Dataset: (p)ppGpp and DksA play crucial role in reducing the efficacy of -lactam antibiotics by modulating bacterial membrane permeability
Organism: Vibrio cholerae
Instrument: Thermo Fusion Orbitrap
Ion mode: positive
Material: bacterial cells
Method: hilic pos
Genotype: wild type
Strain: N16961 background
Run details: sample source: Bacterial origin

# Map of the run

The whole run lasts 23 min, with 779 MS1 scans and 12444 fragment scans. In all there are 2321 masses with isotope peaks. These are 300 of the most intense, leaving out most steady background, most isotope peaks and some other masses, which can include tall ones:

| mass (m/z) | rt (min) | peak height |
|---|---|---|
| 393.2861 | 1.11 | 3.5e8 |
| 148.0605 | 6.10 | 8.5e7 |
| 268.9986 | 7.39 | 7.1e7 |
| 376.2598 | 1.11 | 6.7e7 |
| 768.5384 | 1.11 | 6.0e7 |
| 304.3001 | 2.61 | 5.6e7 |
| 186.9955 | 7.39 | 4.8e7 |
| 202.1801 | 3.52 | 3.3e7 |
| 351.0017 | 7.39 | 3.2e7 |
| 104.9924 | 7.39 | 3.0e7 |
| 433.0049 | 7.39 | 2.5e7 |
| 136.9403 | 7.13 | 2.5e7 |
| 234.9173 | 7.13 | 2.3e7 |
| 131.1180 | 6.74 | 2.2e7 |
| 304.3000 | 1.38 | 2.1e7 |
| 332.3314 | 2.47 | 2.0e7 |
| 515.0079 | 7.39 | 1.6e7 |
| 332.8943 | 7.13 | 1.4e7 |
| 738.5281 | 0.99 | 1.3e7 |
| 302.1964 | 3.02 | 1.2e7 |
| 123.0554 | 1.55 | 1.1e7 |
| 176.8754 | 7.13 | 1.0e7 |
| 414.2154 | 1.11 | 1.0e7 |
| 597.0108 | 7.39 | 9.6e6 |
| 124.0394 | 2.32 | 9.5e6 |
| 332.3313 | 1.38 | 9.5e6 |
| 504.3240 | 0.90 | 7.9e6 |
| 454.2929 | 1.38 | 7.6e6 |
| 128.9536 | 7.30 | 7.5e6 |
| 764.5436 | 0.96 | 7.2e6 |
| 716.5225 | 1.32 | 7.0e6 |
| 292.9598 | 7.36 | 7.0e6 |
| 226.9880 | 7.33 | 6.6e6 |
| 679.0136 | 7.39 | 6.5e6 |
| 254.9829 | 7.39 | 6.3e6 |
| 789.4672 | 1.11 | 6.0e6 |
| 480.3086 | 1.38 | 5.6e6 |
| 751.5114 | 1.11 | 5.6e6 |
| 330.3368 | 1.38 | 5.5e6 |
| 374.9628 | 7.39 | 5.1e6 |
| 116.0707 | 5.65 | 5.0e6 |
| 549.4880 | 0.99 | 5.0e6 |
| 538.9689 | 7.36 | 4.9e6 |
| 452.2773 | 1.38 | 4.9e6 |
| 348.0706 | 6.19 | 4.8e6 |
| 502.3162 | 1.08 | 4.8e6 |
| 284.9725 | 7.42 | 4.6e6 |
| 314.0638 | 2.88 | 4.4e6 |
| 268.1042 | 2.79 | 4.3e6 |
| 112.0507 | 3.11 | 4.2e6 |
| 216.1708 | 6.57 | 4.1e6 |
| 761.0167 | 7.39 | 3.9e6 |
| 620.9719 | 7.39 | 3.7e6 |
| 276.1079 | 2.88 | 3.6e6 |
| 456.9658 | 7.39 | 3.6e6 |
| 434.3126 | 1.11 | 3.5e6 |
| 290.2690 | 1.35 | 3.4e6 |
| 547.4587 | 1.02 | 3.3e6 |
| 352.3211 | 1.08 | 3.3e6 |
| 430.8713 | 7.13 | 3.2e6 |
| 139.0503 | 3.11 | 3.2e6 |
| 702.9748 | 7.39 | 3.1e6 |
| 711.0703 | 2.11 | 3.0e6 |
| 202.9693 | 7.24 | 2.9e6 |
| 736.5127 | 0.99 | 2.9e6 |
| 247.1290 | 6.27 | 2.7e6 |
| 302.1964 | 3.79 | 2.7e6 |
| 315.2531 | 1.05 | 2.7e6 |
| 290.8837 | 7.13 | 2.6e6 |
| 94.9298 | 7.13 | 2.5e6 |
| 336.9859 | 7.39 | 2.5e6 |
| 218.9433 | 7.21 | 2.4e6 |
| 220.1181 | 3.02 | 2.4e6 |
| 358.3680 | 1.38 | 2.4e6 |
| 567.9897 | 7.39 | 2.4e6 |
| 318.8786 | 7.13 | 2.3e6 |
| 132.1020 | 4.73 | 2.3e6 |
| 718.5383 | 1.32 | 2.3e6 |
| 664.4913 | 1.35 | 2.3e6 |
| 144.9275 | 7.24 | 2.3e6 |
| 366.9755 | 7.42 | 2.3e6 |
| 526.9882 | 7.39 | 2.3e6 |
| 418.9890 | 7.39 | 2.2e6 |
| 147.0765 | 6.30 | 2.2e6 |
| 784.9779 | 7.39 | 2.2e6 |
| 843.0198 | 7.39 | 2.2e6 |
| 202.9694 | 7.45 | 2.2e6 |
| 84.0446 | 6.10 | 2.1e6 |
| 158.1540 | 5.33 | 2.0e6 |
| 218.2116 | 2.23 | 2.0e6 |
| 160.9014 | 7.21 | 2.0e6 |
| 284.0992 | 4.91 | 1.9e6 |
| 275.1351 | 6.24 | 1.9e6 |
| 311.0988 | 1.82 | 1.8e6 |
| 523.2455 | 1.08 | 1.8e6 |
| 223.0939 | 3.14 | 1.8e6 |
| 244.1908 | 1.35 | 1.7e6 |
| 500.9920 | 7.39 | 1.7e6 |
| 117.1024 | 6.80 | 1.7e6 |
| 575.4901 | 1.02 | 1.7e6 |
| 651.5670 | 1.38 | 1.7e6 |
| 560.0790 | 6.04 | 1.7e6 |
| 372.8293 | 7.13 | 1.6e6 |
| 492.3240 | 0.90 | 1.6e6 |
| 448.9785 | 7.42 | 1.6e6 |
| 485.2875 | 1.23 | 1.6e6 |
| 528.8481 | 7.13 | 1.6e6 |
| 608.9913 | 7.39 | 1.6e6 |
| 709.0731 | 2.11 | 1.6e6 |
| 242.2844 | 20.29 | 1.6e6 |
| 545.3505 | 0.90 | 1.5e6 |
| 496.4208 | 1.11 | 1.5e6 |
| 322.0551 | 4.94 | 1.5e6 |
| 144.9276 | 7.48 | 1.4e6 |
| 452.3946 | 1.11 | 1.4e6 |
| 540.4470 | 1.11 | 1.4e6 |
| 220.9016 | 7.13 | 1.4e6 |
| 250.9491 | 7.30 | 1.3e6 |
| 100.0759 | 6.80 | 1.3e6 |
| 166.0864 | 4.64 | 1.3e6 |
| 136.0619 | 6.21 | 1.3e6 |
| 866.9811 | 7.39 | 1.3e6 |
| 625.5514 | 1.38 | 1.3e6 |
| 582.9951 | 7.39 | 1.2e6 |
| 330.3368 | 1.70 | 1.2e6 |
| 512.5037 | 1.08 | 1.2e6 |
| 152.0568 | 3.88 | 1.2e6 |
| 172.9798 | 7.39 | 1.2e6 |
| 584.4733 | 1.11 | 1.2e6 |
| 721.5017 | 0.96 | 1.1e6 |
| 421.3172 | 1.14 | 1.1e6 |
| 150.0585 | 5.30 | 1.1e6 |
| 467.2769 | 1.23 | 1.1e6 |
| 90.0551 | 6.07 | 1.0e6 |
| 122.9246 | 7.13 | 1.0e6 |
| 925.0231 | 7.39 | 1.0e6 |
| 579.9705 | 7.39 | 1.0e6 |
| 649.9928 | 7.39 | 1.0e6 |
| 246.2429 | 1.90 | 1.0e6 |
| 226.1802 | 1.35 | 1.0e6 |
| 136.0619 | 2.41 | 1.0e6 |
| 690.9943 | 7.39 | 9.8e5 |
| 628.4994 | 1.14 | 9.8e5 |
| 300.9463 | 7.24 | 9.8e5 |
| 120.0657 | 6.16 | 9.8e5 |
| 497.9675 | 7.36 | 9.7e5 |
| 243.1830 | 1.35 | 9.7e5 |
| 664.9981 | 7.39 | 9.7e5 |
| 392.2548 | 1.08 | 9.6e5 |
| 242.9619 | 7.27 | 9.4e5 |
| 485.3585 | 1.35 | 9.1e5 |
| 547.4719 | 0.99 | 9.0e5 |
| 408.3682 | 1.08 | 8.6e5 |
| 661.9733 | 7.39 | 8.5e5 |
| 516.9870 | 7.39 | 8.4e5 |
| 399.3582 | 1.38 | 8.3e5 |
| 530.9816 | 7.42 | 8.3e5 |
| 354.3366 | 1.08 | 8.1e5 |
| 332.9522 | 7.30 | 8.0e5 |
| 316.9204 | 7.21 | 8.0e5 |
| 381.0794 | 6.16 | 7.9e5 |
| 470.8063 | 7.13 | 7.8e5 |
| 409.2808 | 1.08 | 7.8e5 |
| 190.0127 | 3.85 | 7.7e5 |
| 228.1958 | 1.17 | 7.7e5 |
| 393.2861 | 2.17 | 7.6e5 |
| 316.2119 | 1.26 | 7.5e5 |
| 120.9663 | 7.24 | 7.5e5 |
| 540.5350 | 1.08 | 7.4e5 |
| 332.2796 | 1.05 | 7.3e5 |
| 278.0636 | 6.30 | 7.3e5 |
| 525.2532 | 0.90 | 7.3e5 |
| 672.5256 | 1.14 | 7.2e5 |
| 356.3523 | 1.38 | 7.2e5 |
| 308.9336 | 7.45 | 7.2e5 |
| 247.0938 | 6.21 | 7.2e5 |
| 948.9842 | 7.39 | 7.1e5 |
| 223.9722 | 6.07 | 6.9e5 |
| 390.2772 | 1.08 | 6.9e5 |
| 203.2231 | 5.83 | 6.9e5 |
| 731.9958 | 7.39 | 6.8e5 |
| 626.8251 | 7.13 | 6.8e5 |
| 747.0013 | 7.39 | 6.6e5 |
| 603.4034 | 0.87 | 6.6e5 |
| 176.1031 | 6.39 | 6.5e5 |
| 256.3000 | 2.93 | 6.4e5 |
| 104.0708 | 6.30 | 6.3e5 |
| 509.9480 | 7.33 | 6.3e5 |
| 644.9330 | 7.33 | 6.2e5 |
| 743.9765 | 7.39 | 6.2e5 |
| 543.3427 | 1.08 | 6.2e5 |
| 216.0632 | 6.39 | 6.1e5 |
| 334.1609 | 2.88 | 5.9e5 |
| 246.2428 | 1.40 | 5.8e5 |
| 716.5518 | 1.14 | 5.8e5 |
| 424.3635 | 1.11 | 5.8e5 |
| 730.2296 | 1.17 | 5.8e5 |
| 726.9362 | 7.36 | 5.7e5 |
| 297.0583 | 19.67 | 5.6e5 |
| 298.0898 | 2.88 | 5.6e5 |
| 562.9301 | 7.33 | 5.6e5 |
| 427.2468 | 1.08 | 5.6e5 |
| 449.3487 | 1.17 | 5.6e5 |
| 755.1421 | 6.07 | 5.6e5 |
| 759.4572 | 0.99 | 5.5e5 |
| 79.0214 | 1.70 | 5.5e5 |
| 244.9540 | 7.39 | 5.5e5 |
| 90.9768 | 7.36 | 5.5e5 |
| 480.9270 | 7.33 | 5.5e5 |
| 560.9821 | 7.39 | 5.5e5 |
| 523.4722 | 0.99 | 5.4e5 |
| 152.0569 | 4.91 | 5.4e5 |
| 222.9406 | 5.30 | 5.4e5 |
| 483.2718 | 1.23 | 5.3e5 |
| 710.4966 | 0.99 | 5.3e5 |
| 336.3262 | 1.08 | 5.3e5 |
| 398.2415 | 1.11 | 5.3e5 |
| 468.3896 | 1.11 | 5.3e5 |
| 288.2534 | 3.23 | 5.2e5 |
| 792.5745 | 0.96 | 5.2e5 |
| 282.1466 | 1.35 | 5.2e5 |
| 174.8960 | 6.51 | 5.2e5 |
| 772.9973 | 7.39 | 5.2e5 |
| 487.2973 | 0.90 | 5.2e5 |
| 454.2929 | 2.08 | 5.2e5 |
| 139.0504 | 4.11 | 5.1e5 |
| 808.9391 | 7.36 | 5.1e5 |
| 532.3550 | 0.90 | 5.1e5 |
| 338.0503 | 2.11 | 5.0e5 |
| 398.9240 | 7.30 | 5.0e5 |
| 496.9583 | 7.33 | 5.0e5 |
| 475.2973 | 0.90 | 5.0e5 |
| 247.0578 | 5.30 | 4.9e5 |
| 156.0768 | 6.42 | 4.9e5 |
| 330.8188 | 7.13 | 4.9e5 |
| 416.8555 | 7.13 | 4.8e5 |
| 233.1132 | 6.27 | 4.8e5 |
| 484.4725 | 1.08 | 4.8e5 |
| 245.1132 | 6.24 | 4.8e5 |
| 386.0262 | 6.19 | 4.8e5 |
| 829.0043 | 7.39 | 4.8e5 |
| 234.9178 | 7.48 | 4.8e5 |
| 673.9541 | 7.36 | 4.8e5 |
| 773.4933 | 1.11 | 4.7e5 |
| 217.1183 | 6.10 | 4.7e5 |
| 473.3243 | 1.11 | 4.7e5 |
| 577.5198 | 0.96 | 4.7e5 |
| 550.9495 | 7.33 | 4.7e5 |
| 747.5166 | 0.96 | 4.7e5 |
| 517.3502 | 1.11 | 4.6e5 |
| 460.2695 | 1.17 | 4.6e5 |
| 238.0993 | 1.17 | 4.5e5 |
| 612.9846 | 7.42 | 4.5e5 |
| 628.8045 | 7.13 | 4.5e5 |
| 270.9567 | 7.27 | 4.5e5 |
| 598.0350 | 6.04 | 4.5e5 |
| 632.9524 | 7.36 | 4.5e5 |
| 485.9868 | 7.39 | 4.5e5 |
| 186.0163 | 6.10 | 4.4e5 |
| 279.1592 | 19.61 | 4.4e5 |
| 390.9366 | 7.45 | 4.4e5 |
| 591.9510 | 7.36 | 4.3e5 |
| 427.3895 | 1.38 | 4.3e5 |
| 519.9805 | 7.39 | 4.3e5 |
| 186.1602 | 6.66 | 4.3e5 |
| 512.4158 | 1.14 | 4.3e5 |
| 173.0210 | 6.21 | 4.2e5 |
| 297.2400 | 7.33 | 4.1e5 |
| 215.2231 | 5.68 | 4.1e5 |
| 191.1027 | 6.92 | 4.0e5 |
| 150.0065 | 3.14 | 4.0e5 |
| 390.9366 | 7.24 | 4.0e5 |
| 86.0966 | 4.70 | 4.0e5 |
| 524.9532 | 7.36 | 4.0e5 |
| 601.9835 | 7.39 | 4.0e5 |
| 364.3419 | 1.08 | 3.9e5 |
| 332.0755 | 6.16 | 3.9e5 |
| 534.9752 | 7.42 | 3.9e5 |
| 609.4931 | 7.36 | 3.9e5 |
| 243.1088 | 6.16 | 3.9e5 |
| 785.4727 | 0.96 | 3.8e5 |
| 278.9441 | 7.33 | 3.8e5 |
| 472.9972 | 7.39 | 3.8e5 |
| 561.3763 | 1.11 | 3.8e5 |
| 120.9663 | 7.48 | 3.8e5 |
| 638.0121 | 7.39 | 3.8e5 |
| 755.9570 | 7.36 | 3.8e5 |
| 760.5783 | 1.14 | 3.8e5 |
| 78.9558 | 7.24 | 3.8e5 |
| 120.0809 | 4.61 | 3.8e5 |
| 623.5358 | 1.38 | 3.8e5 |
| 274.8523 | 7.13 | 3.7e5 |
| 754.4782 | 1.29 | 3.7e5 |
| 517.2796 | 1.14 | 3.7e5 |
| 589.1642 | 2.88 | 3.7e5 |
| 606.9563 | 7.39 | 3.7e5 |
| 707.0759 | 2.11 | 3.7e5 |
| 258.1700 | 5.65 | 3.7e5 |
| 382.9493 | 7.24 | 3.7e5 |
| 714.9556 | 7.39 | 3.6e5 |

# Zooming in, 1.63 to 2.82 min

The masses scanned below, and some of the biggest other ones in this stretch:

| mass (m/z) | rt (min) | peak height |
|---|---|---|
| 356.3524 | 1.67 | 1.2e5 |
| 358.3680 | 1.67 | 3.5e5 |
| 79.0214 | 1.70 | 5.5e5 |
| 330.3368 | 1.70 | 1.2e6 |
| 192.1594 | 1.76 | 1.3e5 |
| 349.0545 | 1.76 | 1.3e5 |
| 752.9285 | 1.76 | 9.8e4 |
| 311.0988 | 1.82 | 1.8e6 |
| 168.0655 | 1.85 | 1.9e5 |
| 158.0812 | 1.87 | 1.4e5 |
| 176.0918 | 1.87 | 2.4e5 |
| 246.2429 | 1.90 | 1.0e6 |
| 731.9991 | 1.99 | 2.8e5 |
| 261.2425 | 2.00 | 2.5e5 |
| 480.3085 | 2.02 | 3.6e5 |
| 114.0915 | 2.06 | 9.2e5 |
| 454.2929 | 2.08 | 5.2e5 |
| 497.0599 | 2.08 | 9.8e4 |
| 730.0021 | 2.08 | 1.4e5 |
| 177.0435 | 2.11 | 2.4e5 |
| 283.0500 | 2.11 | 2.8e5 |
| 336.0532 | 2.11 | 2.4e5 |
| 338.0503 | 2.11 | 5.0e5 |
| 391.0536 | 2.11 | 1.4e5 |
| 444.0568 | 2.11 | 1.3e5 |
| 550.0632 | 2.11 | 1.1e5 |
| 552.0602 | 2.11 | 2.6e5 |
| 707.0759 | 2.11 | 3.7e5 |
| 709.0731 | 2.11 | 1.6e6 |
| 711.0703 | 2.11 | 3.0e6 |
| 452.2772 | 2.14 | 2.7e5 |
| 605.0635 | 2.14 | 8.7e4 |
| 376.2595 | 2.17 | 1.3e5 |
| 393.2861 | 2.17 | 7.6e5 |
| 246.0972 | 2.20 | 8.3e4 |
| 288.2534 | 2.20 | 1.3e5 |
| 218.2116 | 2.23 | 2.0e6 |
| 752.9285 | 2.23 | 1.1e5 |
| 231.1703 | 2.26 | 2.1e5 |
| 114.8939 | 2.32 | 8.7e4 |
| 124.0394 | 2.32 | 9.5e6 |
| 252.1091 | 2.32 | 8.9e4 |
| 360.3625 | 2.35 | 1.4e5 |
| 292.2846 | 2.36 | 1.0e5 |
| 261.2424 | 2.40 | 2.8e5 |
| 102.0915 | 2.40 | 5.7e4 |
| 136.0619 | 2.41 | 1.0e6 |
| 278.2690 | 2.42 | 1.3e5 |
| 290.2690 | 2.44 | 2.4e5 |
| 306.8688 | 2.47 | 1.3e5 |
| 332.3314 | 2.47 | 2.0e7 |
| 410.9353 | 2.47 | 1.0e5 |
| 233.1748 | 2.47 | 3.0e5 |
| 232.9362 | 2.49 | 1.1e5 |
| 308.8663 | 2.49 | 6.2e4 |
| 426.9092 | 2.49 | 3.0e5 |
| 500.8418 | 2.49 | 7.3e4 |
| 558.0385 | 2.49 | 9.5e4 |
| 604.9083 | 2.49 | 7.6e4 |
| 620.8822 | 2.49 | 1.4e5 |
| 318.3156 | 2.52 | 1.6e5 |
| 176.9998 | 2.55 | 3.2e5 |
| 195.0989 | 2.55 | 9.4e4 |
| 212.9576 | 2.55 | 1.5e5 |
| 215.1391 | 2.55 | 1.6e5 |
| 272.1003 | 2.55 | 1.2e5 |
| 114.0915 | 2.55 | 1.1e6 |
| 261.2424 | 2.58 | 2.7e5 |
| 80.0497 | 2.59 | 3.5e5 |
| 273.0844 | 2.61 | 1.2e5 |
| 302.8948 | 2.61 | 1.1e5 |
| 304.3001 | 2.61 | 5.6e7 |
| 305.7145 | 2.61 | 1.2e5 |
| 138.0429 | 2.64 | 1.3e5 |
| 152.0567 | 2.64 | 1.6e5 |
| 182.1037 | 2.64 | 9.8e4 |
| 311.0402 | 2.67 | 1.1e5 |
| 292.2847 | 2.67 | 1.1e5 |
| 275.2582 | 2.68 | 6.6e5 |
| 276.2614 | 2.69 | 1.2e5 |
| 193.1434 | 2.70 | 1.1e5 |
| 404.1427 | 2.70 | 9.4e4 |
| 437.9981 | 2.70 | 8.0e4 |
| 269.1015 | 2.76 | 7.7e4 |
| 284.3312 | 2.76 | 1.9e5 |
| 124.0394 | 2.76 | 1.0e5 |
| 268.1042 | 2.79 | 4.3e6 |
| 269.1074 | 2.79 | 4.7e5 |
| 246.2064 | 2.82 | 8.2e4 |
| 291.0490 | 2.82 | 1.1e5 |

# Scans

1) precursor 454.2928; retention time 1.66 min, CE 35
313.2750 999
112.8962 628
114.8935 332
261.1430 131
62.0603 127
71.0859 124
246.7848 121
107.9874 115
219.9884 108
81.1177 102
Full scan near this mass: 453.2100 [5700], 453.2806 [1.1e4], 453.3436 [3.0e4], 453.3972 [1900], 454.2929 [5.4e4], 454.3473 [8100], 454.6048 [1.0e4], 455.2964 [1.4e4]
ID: Fragments are those of a lysophosphatidylethanolamine. Mass fits LPE 16:0, C21H44NO7P, as [M+H]+.
Peaks:
- 313.2750 = C19H37O3+
- 71.0859 = C5H11+
- 62.0603 = C2H8NO+

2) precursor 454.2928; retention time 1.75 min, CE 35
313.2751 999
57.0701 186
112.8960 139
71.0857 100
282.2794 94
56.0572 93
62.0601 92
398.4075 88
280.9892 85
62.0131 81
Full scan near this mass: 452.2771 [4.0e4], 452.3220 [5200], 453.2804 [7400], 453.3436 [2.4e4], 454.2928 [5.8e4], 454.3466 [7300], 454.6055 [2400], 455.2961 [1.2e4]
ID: [M+H]+ of LPE 16:0, C21H44NO7P (rule-based lipid annotation).
Peaks:
- 313.2751 = C19H37O3+
- 282.2794 = C18H36NO+
- 71.0857 = C5H11+
- 62.0601 = C2H8NO+
- 57.0701 = C4H9+

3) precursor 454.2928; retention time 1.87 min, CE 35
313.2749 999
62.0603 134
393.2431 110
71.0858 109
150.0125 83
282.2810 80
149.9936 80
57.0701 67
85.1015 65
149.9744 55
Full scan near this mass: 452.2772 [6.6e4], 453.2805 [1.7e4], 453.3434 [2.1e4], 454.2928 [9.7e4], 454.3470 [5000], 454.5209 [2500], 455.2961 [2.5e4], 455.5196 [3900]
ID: Level 3: LPE 16:0 | C21H44NO7P | [M+H]+. The spectrum gives chain length, not branching or attachment site.
Peaks:
- 313.2749 = C19H37O3+
- 282.2810 = C18H36NO+
- 85.1015 = C6H13+
- 71.0858 = C5H11+
- 62.0603 = C2H8NO+
- 57.0701 = C4H9+

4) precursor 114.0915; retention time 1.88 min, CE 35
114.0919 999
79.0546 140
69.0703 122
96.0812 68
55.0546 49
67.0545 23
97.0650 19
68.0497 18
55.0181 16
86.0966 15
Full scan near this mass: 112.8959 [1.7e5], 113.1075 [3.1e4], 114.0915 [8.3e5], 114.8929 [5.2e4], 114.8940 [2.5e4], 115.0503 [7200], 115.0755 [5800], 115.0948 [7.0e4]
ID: The ion is C6H12NO+. Estimated probability 1.00.
Peaks:
- 114.0919 = C6H12NO+ (precursor)
- 97.0650 = C6H9O+ (NH3 lost)
- 96.0812 = C6H10N+ (H2O lost)
- 86.0966 = C5H12N+ (CO lost)
- 79.0546 = C6H7+ (H2O + NH3 lost)
- 69.0703 = C5H9+ (CH3NO lost)
- 68.0497 = C4H6N+ (C2H6O lost)
- 67.0545 = C5H7+ (CH5NO lost)
- 55.0546 = C4H7+ (C2H5NO lost)
- 55.0181 = C3H3O+ (C3H9N lost)

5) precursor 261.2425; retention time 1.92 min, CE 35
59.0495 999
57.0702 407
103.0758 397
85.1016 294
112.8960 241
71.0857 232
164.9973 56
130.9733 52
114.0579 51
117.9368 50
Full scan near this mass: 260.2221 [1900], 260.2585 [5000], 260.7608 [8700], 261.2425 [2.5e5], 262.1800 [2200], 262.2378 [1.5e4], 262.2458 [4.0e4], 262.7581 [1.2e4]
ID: C15H33O3+; most likely C15H32O3 as [M+H]+. No structure assigned. Estimated probability 0.97. Likely class: Organooxygen compounds.
Peaks:
- 103.0758 = C5H11O2+
- 85.1016 = C6H13+
- 71.0857 = C5H11+
- 59.0495 = C3H7O+
- 57.0702 = C4H9+
Chance of each structure for C15H32O3 [M+H]+:
- 1-[2-(2-methoxyethoxy)ethoxy]decane, CCCCCCCCCCOCCOCCOC: 45%
- not listed: 55%

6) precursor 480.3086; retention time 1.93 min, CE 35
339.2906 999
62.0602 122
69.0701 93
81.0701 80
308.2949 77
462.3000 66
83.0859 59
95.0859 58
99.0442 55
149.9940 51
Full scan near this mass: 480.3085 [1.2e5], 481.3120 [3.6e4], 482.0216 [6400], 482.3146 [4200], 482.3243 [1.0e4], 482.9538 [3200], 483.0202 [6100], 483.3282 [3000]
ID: Fragments are those of a lysophosphatidylethanolamine. Mass fits LPE 18:1, C23H46NO7P, as [M+H]+. The chain is known only by its carbons and double bonds.
Peaks:
- 462.3000 = C23H45NO6P+ (H2O lost)
- 339.2906 = C21H39O3+
- 99.0442 = C5H7O2+
- 95.0859 = C7H11+
- 83.0859 = C6H11+
- 81.0701 = C6H9+
- 69.0701 = C5H9+
- 62.0602 = C2H8NO+

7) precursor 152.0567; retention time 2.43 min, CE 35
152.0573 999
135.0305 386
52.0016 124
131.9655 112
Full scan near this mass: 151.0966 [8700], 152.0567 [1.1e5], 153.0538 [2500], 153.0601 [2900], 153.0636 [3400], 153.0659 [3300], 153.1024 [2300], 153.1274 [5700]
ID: The ion is C5H6N5O+. Estimated probability 1.00.
Peaks:
- 152.0573 = C5H6N5O+ (precursor)
- 135.0305 = C5H3N4O+ (NH3 lost)

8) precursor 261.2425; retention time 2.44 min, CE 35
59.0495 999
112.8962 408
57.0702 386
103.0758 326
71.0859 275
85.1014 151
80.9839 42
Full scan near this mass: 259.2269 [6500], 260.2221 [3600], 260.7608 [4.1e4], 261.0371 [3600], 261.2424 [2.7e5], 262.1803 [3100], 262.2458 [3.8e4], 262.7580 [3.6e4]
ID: C15H33O3+; most likely C15H32O3 as [M+H]+. No structure assigned. Estimated probability 0.97. Likely class: Organooxygen compounds.
Peaks:
- 103.0758 = C5H11O2+
- 85.1014 = C6H13+
- 71.0859 = C5H11+
- 59.0495 = C3H7O+
- 57.0702 = C4H9+
Chance of each structure for C15H32O3 [M+H]+:
- 1-[2-(2-methoxyethoxy)ethoxy]decane, CCCCCCCCCCOCCOCCOC: 45%
- not listed: 55%

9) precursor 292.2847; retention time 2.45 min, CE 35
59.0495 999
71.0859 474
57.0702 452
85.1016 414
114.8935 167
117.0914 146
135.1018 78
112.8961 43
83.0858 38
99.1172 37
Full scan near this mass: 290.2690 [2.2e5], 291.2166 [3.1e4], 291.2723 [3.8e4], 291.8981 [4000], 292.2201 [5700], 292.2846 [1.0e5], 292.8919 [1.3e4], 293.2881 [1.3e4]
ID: C16H38NO3+; most likely C16H34O3 as [M+NH4]+. No structure assigned. Estimated probability 0.95.
Peaks:
- 135.1018 = C6H15O3+
- 117.0914 = C6H13O2+
- 85.1016 = C6H13+
- 71.0859 = C5H11+
- 59.0495 = C3H7O+
- 57.0702 = C4H9+

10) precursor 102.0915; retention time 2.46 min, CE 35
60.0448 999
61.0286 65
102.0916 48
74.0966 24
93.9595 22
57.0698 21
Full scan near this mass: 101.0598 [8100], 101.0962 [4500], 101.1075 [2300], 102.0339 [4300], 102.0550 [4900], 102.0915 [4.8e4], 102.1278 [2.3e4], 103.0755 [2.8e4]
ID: The ion is C5H12NO+. Estimated probability 1.00.
Peaks:
- 102.0916 = C5H12NO+ (precursor)
- 60.0448 = C2H6NO+ (C3H6 lost)

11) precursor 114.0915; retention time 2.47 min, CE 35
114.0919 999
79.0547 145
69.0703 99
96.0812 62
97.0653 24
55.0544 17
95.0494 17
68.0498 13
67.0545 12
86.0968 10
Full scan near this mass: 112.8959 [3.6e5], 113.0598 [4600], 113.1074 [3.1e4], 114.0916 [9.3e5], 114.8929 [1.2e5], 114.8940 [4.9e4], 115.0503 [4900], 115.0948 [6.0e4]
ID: The ion is C6H12NO+. Estimated probability 1.00.
Peaks:
- 114.0919 = C6H12NO+ (precursor)
- 97.0653 = C6H9O+ (NH3 lost)
- 96.0812 = C6H10N+ (H2O lost)
- 86.0968 = C5H12N+ (CO lost)
- 79.0547 = C6H7+ (H2O + NH3 lost)
- 69.0703 = C5H9+ (CH3NO lost)
- 68.0498 = C4H6N+ (C2H6O lost)
- 67.0545 = C5H7+ (CH5NO lost)
- 55.0544 = C4H7+ (C2H5NO lost)

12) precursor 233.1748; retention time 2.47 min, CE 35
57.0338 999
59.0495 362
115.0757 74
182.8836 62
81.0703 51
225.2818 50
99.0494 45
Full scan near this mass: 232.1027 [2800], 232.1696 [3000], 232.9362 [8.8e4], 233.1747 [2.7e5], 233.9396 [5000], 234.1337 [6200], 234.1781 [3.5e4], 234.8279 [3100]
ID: The ion is C12H25O4+. Estimated probability 0.98.
Peaks:
- 115.0757 = C6H11O2+
- 81.0703 = C6H9+
- 59.0495 = C3H7O+
- 57.0338 = C3H5O+
Chance of each structure:
- C=CCOCC(C)OCC(C)OCC(C)O as [M+H]+: 5%
- Tetrapropylene glycol, CC(O)COC(C)COC(C)COC(C)CO as [M+H-H2O]+: 5%
- not listed: 90%

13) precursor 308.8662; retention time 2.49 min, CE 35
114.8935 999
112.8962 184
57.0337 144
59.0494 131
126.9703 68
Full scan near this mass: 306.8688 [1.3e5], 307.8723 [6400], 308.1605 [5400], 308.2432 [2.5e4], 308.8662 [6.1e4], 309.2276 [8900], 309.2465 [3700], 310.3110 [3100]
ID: Reads as inorganic or metal-containing ion. Estimated probability 0.65.

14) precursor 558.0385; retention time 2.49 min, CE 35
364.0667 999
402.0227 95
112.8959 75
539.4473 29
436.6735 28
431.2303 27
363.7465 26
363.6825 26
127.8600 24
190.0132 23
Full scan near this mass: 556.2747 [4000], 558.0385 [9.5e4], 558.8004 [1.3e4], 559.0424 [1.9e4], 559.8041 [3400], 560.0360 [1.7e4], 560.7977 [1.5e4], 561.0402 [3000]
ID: No confident match or formula.

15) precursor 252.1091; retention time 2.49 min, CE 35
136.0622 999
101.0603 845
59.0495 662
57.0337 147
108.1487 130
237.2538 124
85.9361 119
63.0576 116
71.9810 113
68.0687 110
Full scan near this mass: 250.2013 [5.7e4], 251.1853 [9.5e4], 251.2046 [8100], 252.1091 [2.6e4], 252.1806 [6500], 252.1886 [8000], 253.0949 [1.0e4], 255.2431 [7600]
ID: C10H14N5O3+; most likely C10H13N5O3 as [M+H]+. No structure assigned. Estimated probability 0.95.
Peaks:
- 136.0622 = C5H6N5+
- 101.0603 = C5H9O2+
- 59.0495 = C3H7O+
- 57.0337 = C3H5O+
Chance of each structure for C10H13N5O3 [M+H]+:
- Deoxyadenosine, Nc1ncnc2c1ncn2C1CC(O)C(CO)O1: 24%
- cordycepin, Nc1ncnc2c1ncn2C1OC(CO)CC1O: 8%
- 5'-deoxyadenosine, CC1OC(n2cnc3c(N)ncnc32)C(O)C1O: 4%
- not listed: 64%

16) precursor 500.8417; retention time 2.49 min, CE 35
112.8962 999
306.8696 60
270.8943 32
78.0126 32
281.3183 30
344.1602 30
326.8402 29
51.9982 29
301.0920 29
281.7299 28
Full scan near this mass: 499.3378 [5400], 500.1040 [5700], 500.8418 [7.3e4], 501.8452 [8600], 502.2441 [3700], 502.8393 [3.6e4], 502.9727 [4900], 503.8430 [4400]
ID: Reads as inorganic or metal-containing ion. Estimated probability 0.65.

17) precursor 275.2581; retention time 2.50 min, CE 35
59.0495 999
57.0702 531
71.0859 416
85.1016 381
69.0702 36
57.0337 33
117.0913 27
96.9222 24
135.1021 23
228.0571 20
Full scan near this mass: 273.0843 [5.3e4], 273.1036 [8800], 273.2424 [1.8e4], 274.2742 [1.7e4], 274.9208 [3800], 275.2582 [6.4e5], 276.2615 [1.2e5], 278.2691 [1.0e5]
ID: C16H35O3+; most likely C16H34O3 as [M+H]+. No structure assigned. Estimated probability 0.99.
Peaks:
- 85.1016 = C6H13+
- 71.0859 = C5H11+
- 59.0495 = C3H7O+
- 57.0702 = C4H9+
Chance of each structure for C16H34O3 [M+H]+:
- 1-(1-decoxypropan-2-yloxy)propan-2-ol, CCCCCCCCCCOCC(C)OCC(C)O: 11%
- CC(C)CCCC(C)CCOCC(C)OCC(C)O (in silico): 8%
- not listed: 81%

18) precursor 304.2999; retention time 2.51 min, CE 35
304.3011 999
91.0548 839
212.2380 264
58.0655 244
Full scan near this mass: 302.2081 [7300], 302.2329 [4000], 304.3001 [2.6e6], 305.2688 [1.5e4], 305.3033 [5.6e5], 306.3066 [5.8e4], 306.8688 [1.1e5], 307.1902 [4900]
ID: Benzododecinium, CCCCCCCCCCCC[N+](C)(C)Cc1ccccc1 or a close isomer (C21H38N, [M]+). Estimated probability 0.97. Likely class: Benzene and substituted derivatives.
Peaks:
- 304.3011 = C21H38N+ (precursor)
- 212.2380 = C14H30N+ (C7H8 lost)
- 91.0548 = C7H7+
- 58.0655 = C3H8N+

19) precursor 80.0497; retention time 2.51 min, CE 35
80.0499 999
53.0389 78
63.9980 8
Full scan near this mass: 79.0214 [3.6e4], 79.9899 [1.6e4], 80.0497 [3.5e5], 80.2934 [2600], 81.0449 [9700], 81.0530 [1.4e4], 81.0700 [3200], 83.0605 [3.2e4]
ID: The ion is C5H6N+. Possibly formed in the source. Estimated probability 0.98.
Peaks:
- 80.0499 = C5H6N+ (precursor)
- 53.0389 = C4H5+ (HCN lost)

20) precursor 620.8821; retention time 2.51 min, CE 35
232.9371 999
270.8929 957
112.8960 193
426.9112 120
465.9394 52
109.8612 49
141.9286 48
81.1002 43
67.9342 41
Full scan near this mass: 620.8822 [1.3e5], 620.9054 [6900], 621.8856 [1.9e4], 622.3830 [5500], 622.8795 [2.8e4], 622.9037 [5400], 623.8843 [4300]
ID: Reads as inorganic or metal-containing ion. Estimated probability 0.65.

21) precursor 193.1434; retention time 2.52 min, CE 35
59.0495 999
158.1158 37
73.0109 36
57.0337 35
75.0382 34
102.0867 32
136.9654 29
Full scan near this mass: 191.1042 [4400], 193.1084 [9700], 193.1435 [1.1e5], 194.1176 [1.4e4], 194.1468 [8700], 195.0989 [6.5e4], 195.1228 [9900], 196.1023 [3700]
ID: The ion is C9H21O4+. Estimated probability 0.91.
Peaks:
- 59.0495 = C3H7O+
Chance of each structure for C9H20O4 [M+H]+:
- 2-[2-(2-hydroxypropoxy)propoxy]propan-1-ol, CC(O)COC(C)COC(C)CO: 20%
- CC(CO)OCCCOCCCO (in silico): 4%
- CCOCCC(OCC)OCCO (in silico): 3%
- not listed: 73%

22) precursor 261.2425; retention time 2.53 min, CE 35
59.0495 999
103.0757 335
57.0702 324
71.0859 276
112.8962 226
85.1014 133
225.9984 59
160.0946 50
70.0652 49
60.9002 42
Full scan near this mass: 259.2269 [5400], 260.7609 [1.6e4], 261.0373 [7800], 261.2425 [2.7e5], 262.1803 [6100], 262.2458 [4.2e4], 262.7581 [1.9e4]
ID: C15H33O3+; most likely C15H32O3 as [M+H]+. No structure assigned. Estimated probability 0.97. Likely class: Organooxygen compounds.
Peaks:
- 103.0757 = C5H11O2+
- 85.1014 = C6H13+
- 71.0859 = C5H11+
- 59.0495 = C3H7O+
- 57.0702 = C4H9+
Chance of each structure for C15H32O3 [M+H]+:
- 1-[2-(2-methoxyethoxy)ethoxy]decane, CCCCCCCCCCOCCOCCOC: 45%
- not listed: 55%

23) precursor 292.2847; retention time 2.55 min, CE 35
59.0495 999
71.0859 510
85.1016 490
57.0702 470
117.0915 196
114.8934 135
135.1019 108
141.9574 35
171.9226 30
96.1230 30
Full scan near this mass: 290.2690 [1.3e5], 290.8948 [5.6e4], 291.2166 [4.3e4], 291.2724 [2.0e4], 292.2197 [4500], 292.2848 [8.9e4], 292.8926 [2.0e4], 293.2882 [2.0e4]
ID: C16H38NO3+; most likely C16H34O3 as [M+NH4]+. No structure assigned. Estimated probability 0.95.
Peaks:
- 135.1019 = C6H15O3+
- 117.0915 = C6H13O2+
- 85.1016 = C6H13+
- 71.0859 = C5H11+
- 59.0495 = C3H7O+
- 57.0702 = C4H9+

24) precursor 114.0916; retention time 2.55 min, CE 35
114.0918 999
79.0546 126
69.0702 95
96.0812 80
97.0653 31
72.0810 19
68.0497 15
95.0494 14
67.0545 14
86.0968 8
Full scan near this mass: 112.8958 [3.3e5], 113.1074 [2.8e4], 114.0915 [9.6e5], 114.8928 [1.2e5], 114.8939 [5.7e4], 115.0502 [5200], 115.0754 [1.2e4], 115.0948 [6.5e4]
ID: The ion is C6H12NO+. Estimated probability 1.00.
Peaks:
- 114.0918 = C6H12NO+ (precursor)
- 97.0653 = C6H9O+ (NH3 lost)
- 96.0812 = C6H10N+ (H2O lost)
- 86.0968 = C5H12N+ (CO lost)
- 79.0546 = C6H7+ (H2O + NH3 lost)
- 72.0810 = C4H10N+ (C2H2O lost)
- 69.0702 = C5H9+ (CH3NO lost)
- 68.0497 = C4H6N+ (C2H6O lost)
- 67.0545 = C5H7+ (CH5NO lost)

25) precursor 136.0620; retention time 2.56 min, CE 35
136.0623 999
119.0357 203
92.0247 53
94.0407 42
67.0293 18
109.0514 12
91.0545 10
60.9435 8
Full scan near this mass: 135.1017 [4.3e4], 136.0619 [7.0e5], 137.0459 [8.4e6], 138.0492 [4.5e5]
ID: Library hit: Adenine; C5H5N5; [M+H]+; Nc1ncnc2nc[nH]c12. Isomers are not excluded. Belongs to Organoheterocyclic compounds / Imidazopyrimidines.
Peaks:
- 136.0623 = C5H6N5+ (precursor)
- 119.0357 = C5H3N4+ (NH3 lost)
- 109.0514 = C4H5N4+ (HCN lost)
- 94.0407 = C4H4N3+ (CH2N2 lost)
- 92.0247 = C4H2N3+ (CH4N2 lost)
- 67.0293 = C3H3N2+ (C2H3N3 lost)

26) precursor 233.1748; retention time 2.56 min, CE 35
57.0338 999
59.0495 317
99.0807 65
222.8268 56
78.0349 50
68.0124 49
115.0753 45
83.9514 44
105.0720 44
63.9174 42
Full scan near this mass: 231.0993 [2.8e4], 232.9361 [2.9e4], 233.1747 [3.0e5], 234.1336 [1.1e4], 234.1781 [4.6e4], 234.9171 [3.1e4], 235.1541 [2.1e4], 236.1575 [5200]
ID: The ion is C12H25O4+. Estimated probability 0.99.
Peaks:
- 115.0753 = C6H11O2+
- 99.0807 = C6H11O+
- 59.0495 = C3H7O+
- 57.0338 = C3H5O+
Chance of each structure:
- C=CCOCC(C)OCC(C)OCC(C)O as [M+H]+: 15%
- Tetrapropylene glycol, CC(O)COC(C)COC(C)COC(C)CO as [M+H-H2O]+: 5%
- not listed: 80%

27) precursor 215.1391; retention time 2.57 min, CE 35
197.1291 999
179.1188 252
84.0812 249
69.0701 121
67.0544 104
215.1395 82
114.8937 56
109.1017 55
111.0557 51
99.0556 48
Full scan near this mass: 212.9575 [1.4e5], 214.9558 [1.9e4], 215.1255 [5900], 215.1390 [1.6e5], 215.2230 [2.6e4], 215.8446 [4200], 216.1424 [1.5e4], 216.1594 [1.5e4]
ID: Level 3: C10H18N2O3 | [M+H]+ | Dethiobiotin or isomer | CC1NC(=O)NC1CCCCCC(=O)O. Compound class: Lipids and lipid-like molecules / Fatty Acyls.
Peaks:
- 215.1395 = C10H19N2O3+ (precursor)
- 197.1291 = C10H17N2O2+ (H2O lost)
- 179.1188 = C10H15N2O+ (2 H2O lost)
- 111.0557 = C5H7N2O+
- 109.1017 = C8H13+
- 99.0556 = C4H7N2O+
- 69.0701 = C5H9+
- 67.0544 = C5H7+

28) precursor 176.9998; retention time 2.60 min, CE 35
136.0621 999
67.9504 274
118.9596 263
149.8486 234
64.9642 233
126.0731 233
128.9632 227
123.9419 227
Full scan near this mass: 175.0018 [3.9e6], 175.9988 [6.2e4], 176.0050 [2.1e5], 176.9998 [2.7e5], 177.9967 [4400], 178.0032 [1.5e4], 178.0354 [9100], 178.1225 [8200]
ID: Reads as inorganic or metal-containing ion. Estimated probability 0.65.

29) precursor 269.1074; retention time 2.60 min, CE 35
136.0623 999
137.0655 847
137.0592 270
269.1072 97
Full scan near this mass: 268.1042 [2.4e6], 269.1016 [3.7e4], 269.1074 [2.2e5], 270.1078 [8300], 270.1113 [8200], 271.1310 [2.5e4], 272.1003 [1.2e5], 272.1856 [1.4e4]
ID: [M+H]+ of C10H13N5O4, probably Adenosine, Nc1ncnc2c1ncn2C1OC(CO)C(O)C1O. The selected precursor is its M+1 isotope peak. Estimated probability 0.73.

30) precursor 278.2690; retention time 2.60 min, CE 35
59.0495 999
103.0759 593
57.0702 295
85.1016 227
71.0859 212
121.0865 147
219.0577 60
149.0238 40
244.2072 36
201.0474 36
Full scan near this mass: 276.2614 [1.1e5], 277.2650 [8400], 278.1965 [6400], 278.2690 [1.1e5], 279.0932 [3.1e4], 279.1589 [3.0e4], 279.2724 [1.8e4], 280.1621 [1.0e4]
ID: [M+NH4]+ of C15H32O3; a weak lead is 1-[2-(2-methoxyethoxy)ethoxy]decane, CCCCCCCCCCOCCOCCOC or something close to it. Estimated probability 0.52. Likely class: Organooxygen compounds.
Peaks:
- 121.0865 = C5H13O3+
- 103.0759 = C5H11O2+
- 85.1016 = C6H13+
- 71.0859 = C5H11+
- 59.0495 = C3H7O+
- 57.0702 = C4H9+

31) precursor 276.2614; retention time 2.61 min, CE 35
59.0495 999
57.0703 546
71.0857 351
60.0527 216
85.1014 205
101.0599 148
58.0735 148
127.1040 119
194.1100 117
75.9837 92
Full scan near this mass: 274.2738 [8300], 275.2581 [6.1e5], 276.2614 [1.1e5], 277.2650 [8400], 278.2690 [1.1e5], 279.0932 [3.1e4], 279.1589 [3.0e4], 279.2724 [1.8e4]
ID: C16H35O3+; most likely C16H34O3 as [M+H]+. No structure assigned. The selected precursor is its M+1 isotope peak. Estimated probability 0.91.

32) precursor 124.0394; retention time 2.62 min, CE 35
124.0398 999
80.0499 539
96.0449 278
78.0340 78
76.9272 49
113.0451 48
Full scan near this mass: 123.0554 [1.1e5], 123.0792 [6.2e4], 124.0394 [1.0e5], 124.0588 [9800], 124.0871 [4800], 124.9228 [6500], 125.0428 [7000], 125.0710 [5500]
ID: [M+H]+ of C6H5NO2; best candidate, uncertain: nicotinic acid, O=C(O)c1cccnc1. Estimated probability 0.53. Likely class: Pyridines and derivatives.
Peaks:
- 124.0398 = C6H6NO2+ (precursor)
- 96.0449 = C5H6NO+ (CO lost)
- 80.0499 = C5H6N+ (CO2 lost)
- 78.0340 = C5H4N+ (CH2O2 lost)
Chance of each structure for C6H5NO2 [M+H]+:
- nicotinic acid, O=C(O)c1cccnc1: 53%
- Isonicotinic acid, O=C(O)c1ccncc1: 11%
- not listed: 36%

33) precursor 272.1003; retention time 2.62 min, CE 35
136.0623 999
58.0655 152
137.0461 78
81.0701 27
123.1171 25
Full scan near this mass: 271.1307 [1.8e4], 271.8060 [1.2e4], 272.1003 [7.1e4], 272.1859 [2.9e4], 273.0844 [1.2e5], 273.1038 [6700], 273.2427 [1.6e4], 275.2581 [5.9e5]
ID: Formula candidates: C10H18N5S2+ 0.63. Top candidate: [M+H]+ of C10H17N5S2. Assuming C10H18N5S2+: fragments: 137.0461 C5H13S2+, 136.0623 C5H6N5+, 58.0655 C3H8N+.

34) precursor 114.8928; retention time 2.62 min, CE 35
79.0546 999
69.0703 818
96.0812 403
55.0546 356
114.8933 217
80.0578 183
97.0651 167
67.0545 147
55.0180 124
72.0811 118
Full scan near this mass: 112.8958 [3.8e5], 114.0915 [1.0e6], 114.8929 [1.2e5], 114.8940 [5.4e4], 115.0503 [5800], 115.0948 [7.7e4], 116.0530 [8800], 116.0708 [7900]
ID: Not annotated. The spectrum may be mixed.

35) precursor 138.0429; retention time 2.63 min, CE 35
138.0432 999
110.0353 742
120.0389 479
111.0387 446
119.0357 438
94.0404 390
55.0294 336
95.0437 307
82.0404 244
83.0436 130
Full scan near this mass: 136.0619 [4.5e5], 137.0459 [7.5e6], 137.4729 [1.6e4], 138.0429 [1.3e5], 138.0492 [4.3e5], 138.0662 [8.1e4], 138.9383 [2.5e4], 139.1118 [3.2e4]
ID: By mass alone: 110.0353 C4H4N3O+, 94.0404 C4H4N3+, 82.0404 C3H4N3+, 55.0294 C2H3N2+. The spectrum may be mixed.

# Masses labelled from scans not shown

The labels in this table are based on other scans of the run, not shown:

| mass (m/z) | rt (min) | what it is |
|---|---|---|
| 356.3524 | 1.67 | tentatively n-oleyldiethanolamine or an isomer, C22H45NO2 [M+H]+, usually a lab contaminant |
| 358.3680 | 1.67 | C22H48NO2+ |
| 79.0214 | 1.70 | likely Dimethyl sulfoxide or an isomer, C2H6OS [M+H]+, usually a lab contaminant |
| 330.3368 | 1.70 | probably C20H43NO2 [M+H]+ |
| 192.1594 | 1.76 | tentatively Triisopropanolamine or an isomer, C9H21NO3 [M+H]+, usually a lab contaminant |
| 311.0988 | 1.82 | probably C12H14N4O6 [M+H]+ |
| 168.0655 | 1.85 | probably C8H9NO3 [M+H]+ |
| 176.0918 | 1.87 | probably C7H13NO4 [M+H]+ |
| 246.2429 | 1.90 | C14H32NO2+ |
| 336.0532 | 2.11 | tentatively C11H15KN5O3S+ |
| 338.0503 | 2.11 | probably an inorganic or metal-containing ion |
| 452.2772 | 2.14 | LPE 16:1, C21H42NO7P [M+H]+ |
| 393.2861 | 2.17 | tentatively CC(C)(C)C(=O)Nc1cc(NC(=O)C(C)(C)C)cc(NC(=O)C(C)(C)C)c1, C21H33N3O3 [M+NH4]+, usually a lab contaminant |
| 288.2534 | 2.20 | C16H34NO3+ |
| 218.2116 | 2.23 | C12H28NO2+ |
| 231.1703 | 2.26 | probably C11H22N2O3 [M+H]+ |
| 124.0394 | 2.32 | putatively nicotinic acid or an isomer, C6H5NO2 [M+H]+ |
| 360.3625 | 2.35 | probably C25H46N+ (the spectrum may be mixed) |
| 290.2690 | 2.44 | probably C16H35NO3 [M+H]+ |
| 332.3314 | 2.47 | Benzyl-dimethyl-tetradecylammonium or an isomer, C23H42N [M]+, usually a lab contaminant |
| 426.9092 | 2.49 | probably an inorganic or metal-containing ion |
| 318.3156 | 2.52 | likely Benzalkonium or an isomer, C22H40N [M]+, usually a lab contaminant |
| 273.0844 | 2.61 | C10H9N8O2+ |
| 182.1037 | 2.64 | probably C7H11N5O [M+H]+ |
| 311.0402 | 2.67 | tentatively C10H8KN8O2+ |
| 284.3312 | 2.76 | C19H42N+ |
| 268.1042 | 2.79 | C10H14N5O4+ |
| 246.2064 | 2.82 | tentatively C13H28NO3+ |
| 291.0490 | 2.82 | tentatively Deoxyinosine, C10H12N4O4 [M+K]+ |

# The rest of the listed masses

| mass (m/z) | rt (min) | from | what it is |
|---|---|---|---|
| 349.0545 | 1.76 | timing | probably [M+K]+ of the molecule that gives 311.0988 (C12H14N4O6) |
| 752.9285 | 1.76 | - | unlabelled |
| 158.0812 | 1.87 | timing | probably [M+H-H2O]+ of the molecule that gives 176.0918 (C7H13NO4) |
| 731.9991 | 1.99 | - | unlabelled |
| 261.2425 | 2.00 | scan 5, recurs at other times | probably C15H32O3 [M+H]+ (perhaps background, or a peak's tail) |
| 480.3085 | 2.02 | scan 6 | LPE 18:1, C23H46NO7P [M+H]+ |
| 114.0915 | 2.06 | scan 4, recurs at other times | C6H12NO+ (perhaps background, or a peak's tail) |
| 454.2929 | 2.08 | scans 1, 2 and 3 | LPE 16:0, C21H44NO7P [M+H]+ |
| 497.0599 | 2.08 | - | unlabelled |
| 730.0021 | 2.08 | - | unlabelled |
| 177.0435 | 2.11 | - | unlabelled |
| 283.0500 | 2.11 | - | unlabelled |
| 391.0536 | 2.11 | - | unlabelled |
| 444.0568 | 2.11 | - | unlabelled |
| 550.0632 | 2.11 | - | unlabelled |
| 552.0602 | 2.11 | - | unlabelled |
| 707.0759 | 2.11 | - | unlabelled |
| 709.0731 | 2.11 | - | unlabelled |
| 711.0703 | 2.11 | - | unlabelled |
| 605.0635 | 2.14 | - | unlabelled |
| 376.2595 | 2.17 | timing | probably [M+H]+ of the molecule that gives 393.2861 (C21H33N3O3), usually a lab contaminant |
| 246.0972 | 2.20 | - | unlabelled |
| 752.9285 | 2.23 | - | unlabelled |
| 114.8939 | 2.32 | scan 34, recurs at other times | unlabelled (perhaps background, or a peak's tail) |
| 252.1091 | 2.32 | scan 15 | probably C10H13N5O3 [M+H]+ |
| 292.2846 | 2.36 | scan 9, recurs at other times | probably C16H34O3 [M+NH4]+ (perhaps background, or a peak's tail) |
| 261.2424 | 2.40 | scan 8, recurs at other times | probably C15H32O3 [M+H]+ (perhaps background, or a peak's tail) |
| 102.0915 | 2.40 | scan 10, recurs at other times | C5H12NO+ (perhaps background, or a peak's tail) |
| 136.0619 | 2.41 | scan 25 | putatively Adenine, C5H5N5 [M+H]+ |
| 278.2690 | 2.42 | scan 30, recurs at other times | tentatively 1-[2-(2-methoxyethoxy)ethoxy]decane or an isomer, C15H32O3 [M+NH4]+, usually a lab contaminant (perhaps background, or a peak's tail) |
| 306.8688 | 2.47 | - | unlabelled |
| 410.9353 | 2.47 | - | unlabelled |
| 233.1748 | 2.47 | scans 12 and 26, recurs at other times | C12H25O4+ (perhaps background, or a peak's tail) |
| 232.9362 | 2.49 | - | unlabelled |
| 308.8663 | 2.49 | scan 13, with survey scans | probably an isotope peak of 306.8688 |
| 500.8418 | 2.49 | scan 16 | probably an inorganic or metal-containing ion |
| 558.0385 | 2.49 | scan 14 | unlabelled |
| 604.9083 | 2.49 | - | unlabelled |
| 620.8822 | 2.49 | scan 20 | probably an inorganic or metal-containing ion |
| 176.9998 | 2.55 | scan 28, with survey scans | probably an isotope peak of 175.0018 |
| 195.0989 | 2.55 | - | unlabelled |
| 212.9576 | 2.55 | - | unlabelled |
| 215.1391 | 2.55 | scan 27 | tentatively Dethiobiotin or an isomer, C10H18N2O3 [M+H]+ |
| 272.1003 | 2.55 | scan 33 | unlabelled |
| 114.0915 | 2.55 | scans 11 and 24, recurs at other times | C6H12NO+ (perhaps background, or a peak's tail) |
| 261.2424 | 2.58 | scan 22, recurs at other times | probably C15H32O3 [M+H]+ (perhaps background, or a peak's tail) |
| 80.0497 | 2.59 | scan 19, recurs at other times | C5H6N+ (perhaps background, or a peak's tail) |
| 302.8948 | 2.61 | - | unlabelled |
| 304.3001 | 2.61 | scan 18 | Benzododecinium or an isomer, C21H38N [M]+, usually a lab contaminant |
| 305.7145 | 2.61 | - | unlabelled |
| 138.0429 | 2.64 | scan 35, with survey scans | probably an isotope peak of 137.0459 |
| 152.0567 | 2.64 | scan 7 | C5H6N5O+ |
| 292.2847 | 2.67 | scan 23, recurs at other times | probably C16H34O3 [M+NH4]+ (perhaps background, or a peak's tail) |
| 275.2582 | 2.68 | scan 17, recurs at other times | probably C16H34O3 [M+H]+ (perhaps background, or a peak's tail) |
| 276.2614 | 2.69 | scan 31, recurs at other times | perhaps an isotope peak of C16H35O3+ (perhaps background, or a peak's tail) |
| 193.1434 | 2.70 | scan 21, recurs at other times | C9H21O4+ (perhaps background, or a peak's tail) |
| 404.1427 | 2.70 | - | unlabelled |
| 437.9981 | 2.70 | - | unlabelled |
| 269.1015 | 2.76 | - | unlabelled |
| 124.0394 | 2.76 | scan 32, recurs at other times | tentatively nicotinic acid, C6H5NO2 [M+H]+ (perhaps background, or a peak's tail) |
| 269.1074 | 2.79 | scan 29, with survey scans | probably an isotope peak of 268.1042 |

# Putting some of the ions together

- At 1.82 min, 2 masses probably come from one molecule, C12H14N4O6: 311.0988 [M+H]+ and 349.0545 [M+K]+.
- At 1.87 min, 2 masses probably come from one molecule, C7H13NO4: 176.0918 [M+H]+ and 158.0812 [M+H-H2O]+.
- At 2.17 min, 2 masses probably come from one molecule, tentatively CC(C)(C)C(=O)Nc1cc(NC(=O)C(C)(C)C)cc(NC(=O)C(C)(C)C)c1 (C21H33N3O3), usually a lab contaminant: 393.2861 [M+NH4]+ and 376.2595 [M+H]+.